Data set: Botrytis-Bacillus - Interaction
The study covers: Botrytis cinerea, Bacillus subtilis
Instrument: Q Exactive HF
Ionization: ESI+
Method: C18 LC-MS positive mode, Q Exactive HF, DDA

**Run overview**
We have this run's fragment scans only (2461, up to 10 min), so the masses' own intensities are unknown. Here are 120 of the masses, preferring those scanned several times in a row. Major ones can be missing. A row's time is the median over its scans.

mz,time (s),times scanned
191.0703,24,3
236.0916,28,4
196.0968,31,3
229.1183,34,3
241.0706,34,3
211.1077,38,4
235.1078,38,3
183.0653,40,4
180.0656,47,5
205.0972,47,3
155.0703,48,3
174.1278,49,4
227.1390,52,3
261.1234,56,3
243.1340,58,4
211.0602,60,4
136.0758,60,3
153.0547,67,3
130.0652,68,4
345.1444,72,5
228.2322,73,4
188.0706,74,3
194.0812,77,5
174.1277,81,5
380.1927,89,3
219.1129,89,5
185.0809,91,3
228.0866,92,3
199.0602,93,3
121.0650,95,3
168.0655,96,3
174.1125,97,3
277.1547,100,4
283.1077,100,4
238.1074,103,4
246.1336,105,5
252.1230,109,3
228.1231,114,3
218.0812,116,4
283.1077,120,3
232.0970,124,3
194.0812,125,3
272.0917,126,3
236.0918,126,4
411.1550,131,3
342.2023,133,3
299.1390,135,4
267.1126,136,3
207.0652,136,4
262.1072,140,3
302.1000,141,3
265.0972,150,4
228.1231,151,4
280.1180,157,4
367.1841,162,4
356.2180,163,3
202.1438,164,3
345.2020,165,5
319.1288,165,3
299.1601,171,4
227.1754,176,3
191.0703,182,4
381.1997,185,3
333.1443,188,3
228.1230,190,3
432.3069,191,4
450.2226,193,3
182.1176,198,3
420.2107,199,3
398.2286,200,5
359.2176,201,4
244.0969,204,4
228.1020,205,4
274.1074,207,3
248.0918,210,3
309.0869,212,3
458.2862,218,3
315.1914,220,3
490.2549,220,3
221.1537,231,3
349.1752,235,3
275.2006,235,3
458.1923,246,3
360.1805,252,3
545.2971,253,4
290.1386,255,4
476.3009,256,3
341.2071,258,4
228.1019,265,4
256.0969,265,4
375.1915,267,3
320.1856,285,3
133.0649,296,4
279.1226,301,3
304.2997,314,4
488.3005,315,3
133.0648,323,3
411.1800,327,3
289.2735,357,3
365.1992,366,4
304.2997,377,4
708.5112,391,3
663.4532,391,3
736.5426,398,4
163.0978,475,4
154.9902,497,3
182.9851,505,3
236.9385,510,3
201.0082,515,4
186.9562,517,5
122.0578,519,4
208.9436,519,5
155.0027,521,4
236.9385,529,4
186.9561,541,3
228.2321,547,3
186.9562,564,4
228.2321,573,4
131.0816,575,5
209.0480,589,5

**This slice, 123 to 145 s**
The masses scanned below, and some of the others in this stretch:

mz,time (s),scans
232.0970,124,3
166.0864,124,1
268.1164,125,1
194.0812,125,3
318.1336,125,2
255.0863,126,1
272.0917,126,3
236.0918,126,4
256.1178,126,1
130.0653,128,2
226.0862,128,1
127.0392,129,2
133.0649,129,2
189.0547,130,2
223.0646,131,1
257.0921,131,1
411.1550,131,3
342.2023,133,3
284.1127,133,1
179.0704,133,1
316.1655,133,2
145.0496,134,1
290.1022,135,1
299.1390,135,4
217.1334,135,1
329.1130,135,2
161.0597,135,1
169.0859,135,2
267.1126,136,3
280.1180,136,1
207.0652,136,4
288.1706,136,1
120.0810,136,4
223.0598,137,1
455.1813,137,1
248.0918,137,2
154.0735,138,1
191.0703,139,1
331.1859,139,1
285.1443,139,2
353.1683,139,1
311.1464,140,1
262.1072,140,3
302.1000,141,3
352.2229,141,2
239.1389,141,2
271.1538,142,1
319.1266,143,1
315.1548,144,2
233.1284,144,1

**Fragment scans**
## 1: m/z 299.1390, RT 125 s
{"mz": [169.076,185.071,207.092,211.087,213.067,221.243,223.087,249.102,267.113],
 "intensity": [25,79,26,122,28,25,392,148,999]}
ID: C17H19N2O3+; most likely C17H18N2O3 as [M+H]+. No structure assigned. Likely class: Harmala alkaloids.
Peak formulas, by exact mass:
267.113 C16H15N2O2+ (loss of CH4O)
249.102 C16H13N2O+
223.087 C14H11N2O+ (loss of C3H8O2)
211.087 C13H11N2O+ (loss of C4H8O2)
185.071 C11H9N2O+

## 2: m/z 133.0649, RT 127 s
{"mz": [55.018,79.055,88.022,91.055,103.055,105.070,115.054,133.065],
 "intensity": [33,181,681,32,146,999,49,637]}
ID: The ion is C9H9O+.
Peak formulas, by exact mass:
133.065 precursor
115.054 C9H7+ (loss of H2O)
105.070 C8H9+ (loss of CO)
103.055 C8H7+ (loss of CH2O)
79.055 C6H7+ (loss of C3H2O)

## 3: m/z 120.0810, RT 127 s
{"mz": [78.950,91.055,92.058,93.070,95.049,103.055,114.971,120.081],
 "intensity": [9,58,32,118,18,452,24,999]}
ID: The ion is C8H10N+. Possibly formed in the source.
Peak formulas, by exact mass:
120.081 precursor
103.055 C8H7+ (loss of NH3)
93.070 C7H9+ (loss of HCN)
91.055 C7H7+ (loss of CH3N)

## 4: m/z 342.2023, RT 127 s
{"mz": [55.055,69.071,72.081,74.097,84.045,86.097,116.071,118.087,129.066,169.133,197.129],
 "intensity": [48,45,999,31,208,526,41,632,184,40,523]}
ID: The ion is C16H28N3O5+.
Peak formulas, by exact mass:
197.129 C10H17N2O2+
129.066 C5H9N2O2+
118.087 C5H12NO2+
116.071 C5H10NO2+
86.097 C5H12N+
84.045 C4H6NO+
72.081 C4H10N+
69.071 C5H9+
55.055 C4H7+
Structure candidates, most likely first:
Glu-Ile-Val, CCC(C)C(NC(=O)C(N)CCC(=O)O)C(=O)NC(C(=O)O)C(C)C as [M+H-H2O]+ 0.11
CCC(C)C(NC(=O)C1CCC(=O)N1)C(=O)NC(C(=O)O)C(C)C as [M+H]+ (in silico) 0.09
not listed 0.80

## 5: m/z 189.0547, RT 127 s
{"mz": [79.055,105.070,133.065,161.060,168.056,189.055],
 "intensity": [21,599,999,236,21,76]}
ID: The ion is C11H9O3+.
Peak formulas, by exact mass:
189.055 precursor
161.060 C10H9O2+ (loss of CO)
133.065 C9H9O+ (loss of C2O2)
105.070 C8H9+ (loss of C3O3)

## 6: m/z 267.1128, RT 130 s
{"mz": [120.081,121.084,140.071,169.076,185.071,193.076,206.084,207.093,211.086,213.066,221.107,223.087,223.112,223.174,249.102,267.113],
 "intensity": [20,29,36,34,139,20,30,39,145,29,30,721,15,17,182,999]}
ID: The ion is C16H15N2O2+.
Peak formulas, by exact mass:
267.113 precursor
249.102 C16H13N2O+ (loss of H2O)
223.087 C14H11N2O+ (loss of C2H4O)
221.107 C15H13N2+ (loss of CH2O2)
211.086 C13H11N2O+ (loss of C3H4O)
207.093 C14H11N2+ (loss of C2H4O2)
185.071 C11H9N2O+ (loss of C5H6O)
169.076 C11H9N2+ (loss of C5H6O2)
140.071 C7H10NO2+

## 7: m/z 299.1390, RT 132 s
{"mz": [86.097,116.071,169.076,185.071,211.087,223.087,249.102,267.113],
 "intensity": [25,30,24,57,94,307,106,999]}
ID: C17H19N2O3+; most likely C17H18N2O3 as [M+H]+. No structure assigned. Likely class: Harmala alkaloids.
Peak formulas, by exact mass:
267.113 C16H15N2O2+ (loss of CH4O)
249.102 C16H13N2O+
223.087 C14H11N2O+ (loss of C3H8O2)
211.087 C13H11N2O+ (loss of C4H8O2)
185.071 C11H9N2O+

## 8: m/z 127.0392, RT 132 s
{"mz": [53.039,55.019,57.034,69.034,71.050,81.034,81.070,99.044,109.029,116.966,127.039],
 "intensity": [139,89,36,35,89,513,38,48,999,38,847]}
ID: The ion is C6H7O3+.
Peak formulas, by exact mass:
127.039 precursor
109.029 C6H5O2+ (loss of H2O)
99.044 C5H7O2+ (loss of CO)
81.034 C5H5O+ (loss of CH2O2)
71.050 C4H7O+ (loss of C2O2)
55.019 C3H3O+ (loss of C3H4O2)
53.039 C4H5+ (loss of C2H2O3)

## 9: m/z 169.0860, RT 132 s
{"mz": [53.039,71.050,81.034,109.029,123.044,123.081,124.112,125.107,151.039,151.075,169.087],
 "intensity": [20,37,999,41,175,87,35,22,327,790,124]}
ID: C9H13O3+; most likely C9H12O3 as [M+H]+. No structure assigned.
Peak formulas, by exact mass:
169.087 precursor
151.075 C9H11O2+ (loss of H2O)
123.081 C8H11O+ (loss of CH2O2)
123.044 C7H7O2+ (loss of C2H6O)
109.029 C6H5O2+ (loss of C3H8O)
81.034 C5H5O+ (loss of C4H8O2)
Structure candidates for C9H12O3 [M+H]+, most likely first:
Furfuryl butyrate, CCCC(=O)OCc1ccco1 0.34
not listed 0.66

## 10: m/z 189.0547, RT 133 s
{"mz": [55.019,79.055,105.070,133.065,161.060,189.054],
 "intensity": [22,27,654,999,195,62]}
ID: The ion is C11H9O3+.
Peak formulas, by exact mass:
189.054 precursor
161.060 C10H9O2+ (loss of CO)
133.065 C9H9O+ (loss of C2O2)
105.070 C8H9+ (loss of C3O3)

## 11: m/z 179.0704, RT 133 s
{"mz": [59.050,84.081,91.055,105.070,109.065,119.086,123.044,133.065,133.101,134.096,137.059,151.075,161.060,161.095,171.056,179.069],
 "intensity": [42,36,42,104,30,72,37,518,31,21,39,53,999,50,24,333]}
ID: C10H11O3+; most likely C10H10O3 as [M+H]+. No structure assigned.
Peak formulas, by exact mass:
179.069 precursor
161.060 C10H9O2+ (loss of H2O)
151.075 C9H11O2+ (loss of CO)
133.065 C9H9O+ (loss of CH2O2)
105.070 C8H9+ (loss of C2H2O3)
91.055 C7H7+ (loss of C3H4O3)
59.050 C3H7O+

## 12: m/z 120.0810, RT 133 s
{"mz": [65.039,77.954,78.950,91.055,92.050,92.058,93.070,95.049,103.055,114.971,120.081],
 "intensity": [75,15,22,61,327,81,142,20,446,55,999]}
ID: The ion is C8H10N+. Possibly formed in the source.
Peak formulas, by exact mass:
120.081 precursor
103.055 C8H7+ (loss of NH3)
93.070 C7H9+ (loss of HCN)
92.050 C6H6N+ (loss of C2H4)
91.055 C7H7+ (loss of CH3N)
65.039 C5H5+ (loss of C3H5N)

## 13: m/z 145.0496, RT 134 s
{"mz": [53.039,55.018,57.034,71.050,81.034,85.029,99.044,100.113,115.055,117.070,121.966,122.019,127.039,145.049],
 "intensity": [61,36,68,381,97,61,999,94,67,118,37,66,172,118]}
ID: The ion is C6H9O4+. Possibly formed in the source.
Peak formulas, by exact mass:
145.049 precursor
127.039 C6H7O3+ (loss of H2O)
99.044 C5H7O2+ (loss of CH2O2)
85.029 C4H5O2+ (loss of C2H4O2)
81.034 C5H5O+ (loss of CH2O2 + H2O)
71.050 C4H7O+ (loss of C2H2O3)
57.034 C3H5O+ (loss of C3H4O3)
53.039 C4H5+ (loss of C2H4O4)

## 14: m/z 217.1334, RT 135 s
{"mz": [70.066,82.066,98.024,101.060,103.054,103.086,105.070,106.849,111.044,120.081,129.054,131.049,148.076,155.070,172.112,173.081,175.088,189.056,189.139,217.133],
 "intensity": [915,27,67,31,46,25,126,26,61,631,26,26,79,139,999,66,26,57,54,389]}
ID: C13H17N2O+; most likely C13H16N2O as [M+H]+. No structure assigned.
Peak formulas, by exact mass:
217.133 precursor
189.139 C12H17N2+ (loss of CO)
172.112 C12H14N+ (loss of CH3NO)
148.076 C9H10NO+ (loss of C4H7N)
120.081 C8H10N+ (loss of C5H7NO)
105.070 C8H9+
103.054 C8H7+
70.066 C4H8N+

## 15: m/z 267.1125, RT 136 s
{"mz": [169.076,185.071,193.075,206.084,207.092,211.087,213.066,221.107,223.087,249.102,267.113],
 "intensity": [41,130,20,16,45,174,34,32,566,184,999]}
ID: The ion is C16H15N2O2+.
Peak formulas, by exact mass:
267.113 precursor
249.102 C16H13N2O+ (loss of H2O)
223.087 C14H11N2O+ (loss of C2H4O)
221.107 C15H13N2+ (loss of CH2O2)
213.066 C12H9N2O2+ (loss of C4H6)
211.087 C13H11N2O+ (loss of C3H4O)
207.092 C14H11N2+ (loss of C2H4O2)
185.071 C11H9N2O+ (loss of C5H6O)
169.076 C11H9N2+ (loss of C5H6O2)

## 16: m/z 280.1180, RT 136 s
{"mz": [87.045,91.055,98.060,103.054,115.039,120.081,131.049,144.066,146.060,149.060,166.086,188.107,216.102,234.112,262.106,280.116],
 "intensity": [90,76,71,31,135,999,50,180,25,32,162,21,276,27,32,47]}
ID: Level 3: related to the [M+H]+ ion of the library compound, CCC(=O)NC(Cc1ccccc1)C(=O)O, with +C2H2O2 (+58.0055 Da). Likely C14H17NO5, observed as [M+H]+. The scaffold is a hypothesis.
Peak formulas, by exact mass:
280.116 precursor
234.112 C13H16NO3+ (loss of CH2O2)
166.086 C9H12NO2+
149.060 C9H9O2+
131.049 C9H7O+
120.081 C8H10N+
115.039 C5H7O3+
103.054 C8H7+

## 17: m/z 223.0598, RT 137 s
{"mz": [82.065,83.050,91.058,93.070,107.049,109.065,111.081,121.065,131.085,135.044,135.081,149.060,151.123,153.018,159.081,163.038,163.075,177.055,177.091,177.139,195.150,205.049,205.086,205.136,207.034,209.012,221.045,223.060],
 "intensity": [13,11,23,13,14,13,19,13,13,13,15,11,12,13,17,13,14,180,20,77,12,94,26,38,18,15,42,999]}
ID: C11H11O5+; most likely C11H10O5 as [M+H]+. No structure assigned.
Peak formulas, by exact mass:
223.060 precursor
205.049 C11H9O4+ (loss of H2O)
177.055 C10H9O3+ (loss of CH2O2)
153.018 C7H5O4+ (loss of C4H6O)
149.060 C9H9O2+ (loss of C2H2O3)
135.081 C9H11O+ (loss of C2O4)
135.044 C8H7O2+ (loss of C3H4O3)
121.065 C8H9O+
109.065 C7H9O+
107.049 C7H7O+
93.070 C7H9+
83.050 C5H7O+

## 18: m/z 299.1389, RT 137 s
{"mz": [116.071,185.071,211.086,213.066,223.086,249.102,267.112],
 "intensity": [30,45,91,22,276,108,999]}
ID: C17H19N2O3+; most likely C17H18N2O3 as [M+H]+. No structure assigned. Likely class: Harmala alkaloids.
Peak formulas, by exact mass:
267.112 C16H15N2O2+ (loss of CH4O)
249.102 C16H13N2O+
223.086 C14H11N2O+ (loss of C3H8O2)
211.086 C13H11N2O+ (loss of C4H8O2)
185.071 C11H9N2O+

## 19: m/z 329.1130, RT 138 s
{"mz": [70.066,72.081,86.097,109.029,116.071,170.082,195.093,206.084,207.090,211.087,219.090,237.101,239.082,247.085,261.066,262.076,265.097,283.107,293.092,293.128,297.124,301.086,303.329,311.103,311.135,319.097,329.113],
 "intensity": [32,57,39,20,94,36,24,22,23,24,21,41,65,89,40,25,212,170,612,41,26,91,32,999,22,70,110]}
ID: C17H17N2O5+; most likely C17H16N2O5 as [M+H]+. No structure assigned.
Peak formulas, by exact mass:
329.113 precursor
311.103 C17H15N2O4+ (loss of H2O)
293.092 C17H13N2O3+ (loss of 2 H2O)
283.107 C16H15N2O3+ (loss of CH2O2)
265.097 C16H13N2O2+ (loss of CH2O2 + H2O)
239.082 C14H11N2O2+ (loss of C3H6O3)
116.071 C5H10NO2+
72.081 C4H10N+

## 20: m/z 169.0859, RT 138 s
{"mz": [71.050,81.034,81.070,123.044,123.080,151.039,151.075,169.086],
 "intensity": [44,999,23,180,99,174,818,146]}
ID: C9H13O3+; most likely C9H12O3 as [M+H]+. No structure assigned.
Peak formulas, by exact mass:
169.086 precursor
151.075 C9H11O2+ (loss of H2O)
123.080 C8H11O+ (loss of CH2O2)
123.044 C7H7O2+ (loss of C2H6O)
81.034 C5H5O+ (loss of C4H8O2)
71.050 C4H7O+ (loss of C5H6O2)
Structure candidates for C9H12O3 [M+H]+, most likely first:
Furfuryl butyrate, CCCC(=O)OCc1ccco1 0.34
not listed 0.66

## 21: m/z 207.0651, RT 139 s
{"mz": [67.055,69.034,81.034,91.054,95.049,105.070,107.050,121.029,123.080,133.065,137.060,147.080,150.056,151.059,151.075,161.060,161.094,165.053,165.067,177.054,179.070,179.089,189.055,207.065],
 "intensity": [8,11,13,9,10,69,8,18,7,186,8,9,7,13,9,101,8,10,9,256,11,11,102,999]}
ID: C11H11O4+; most likely C11H10O4 as [M+H]+. No structure assigned.
Peak formulas, by exact mass:
207.065 precursor
189.055 C11H9O3+ (loss of H2O)
179.070 C10H11O3+ (loss of CO)
177.054 C10H9O3+ (loss of CH2O)
161.060 C10H9O2+ (loss of CH2O2)
133.065 C9H9O+ (loss of C2H2O3)
121.029 C7H5O2+ (loss of C4H6O2)
105.070 C8H9+
81.034 C5H5O+
69.034 C4H5O+

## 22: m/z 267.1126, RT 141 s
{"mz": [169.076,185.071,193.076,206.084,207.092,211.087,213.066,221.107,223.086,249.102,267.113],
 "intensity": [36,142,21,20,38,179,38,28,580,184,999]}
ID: The ion is C16H15N2O2+.
Peak formulas, by exact mass:
267.113 precursor
249.102 C16H13N2O+ (loss of H2O)
223.086 C14H11N2O+ (loss of C2H4O)
221.107 C15H13N2+ (loss of CH2O2)
213.066 C12H9N2O2+ (loss of C4H6)
211.087 C13H11N2O+ (loss of C3H4O)
207.092 C14H11N2+ (loss of C2H4O2)
185.071 C11H9N2O+ (loss of C5H6O)
169.076 C11H9N2+ (loss of C5H6O2)

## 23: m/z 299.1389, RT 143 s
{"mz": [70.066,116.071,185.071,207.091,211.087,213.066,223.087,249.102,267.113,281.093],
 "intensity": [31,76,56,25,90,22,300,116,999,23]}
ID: C17H19N2O3+; most likely C17H18N2O3 as [M+H]+. No structure assigned.
Peak formulas, by exact mass:
267.113 C16H15N2O2+ (loss of CH4O)
249.102 C16H13N2O+
223.087 C14H11N2O+ (loss of C3H8O2)
211.087 C13H11N2O+ (loss of C4H8O2)
185.071 C11H9N2O+
116.071 C5H10NO2+

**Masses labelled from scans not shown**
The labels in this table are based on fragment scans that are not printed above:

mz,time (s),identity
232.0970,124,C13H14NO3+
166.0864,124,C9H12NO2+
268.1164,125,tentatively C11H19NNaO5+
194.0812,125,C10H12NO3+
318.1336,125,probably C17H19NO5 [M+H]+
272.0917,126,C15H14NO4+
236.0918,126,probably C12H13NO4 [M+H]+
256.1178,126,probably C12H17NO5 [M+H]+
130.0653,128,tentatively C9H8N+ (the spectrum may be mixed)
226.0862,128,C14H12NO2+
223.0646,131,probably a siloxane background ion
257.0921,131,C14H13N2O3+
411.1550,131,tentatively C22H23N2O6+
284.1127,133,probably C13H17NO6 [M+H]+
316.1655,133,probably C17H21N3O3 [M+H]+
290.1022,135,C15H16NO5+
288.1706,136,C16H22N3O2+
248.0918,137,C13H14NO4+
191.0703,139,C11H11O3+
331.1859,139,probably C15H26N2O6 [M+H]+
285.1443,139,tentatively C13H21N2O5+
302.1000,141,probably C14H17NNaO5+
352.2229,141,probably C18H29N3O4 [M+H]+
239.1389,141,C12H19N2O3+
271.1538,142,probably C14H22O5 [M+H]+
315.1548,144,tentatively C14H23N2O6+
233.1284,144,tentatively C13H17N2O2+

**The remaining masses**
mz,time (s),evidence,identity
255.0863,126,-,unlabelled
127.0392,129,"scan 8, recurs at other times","C6H7O3+ (perhaps background, or a peak's tail)"
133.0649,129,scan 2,C9H9O+
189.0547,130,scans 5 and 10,C11H9O3+
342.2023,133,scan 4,C16H28N3O5+
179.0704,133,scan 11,probably C10H10O3 [M+H]+
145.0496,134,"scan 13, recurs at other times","C6H9O4+ (perhaps background, or a peak's tail)"
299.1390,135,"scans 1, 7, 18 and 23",probably C17H18N2O3 [M+H]+
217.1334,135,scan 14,probably C13H16N2O [M+H]+
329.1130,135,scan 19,probably C17H16N2O5 [M+H]+
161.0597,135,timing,probably [M+H-H2O]+ of the molecule that gives 179.0704 (C10H10O3)
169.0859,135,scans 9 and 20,probably C9H12O3 [M+H]+
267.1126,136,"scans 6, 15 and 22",C16H15N2O2+
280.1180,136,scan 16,probably C14H17NO5 [M+H]+
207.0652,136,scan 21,probably C11H10O4 [M+H]+
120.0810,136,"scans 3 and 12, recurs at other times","C8H10N+ (perhaps background, or a peak's tail)"
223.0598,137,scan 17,probably C11H10O5 [M+H]+
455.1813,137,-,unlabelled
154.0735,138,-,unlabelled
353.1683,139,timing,probably [M+Na]+ of the molecule that gives 331.1859 (C15H26N2O6)
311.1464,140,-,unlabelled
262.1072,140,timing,probably [M+H-H2O]+ of the molecule that gives 280.1180 (C14H17NO5)
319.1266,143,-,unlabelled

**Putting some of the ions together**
- At 133 s, 2 masses probably come from one molecule, C10H10O3: 179.0704 [M+H]+ and 161.0597 [M+H-H2O]+.
- At 136 s, 2 masses probably come from one molecule, C14H17NO5: 280.1180 [M+H]+ and 262.1072 [M+H-H2O]+.
- At 139 s, 2 masses probably come from one molecule, C15H26N2O6: 331.1859 [M+H]+ and 353.1683 [M+Na]+.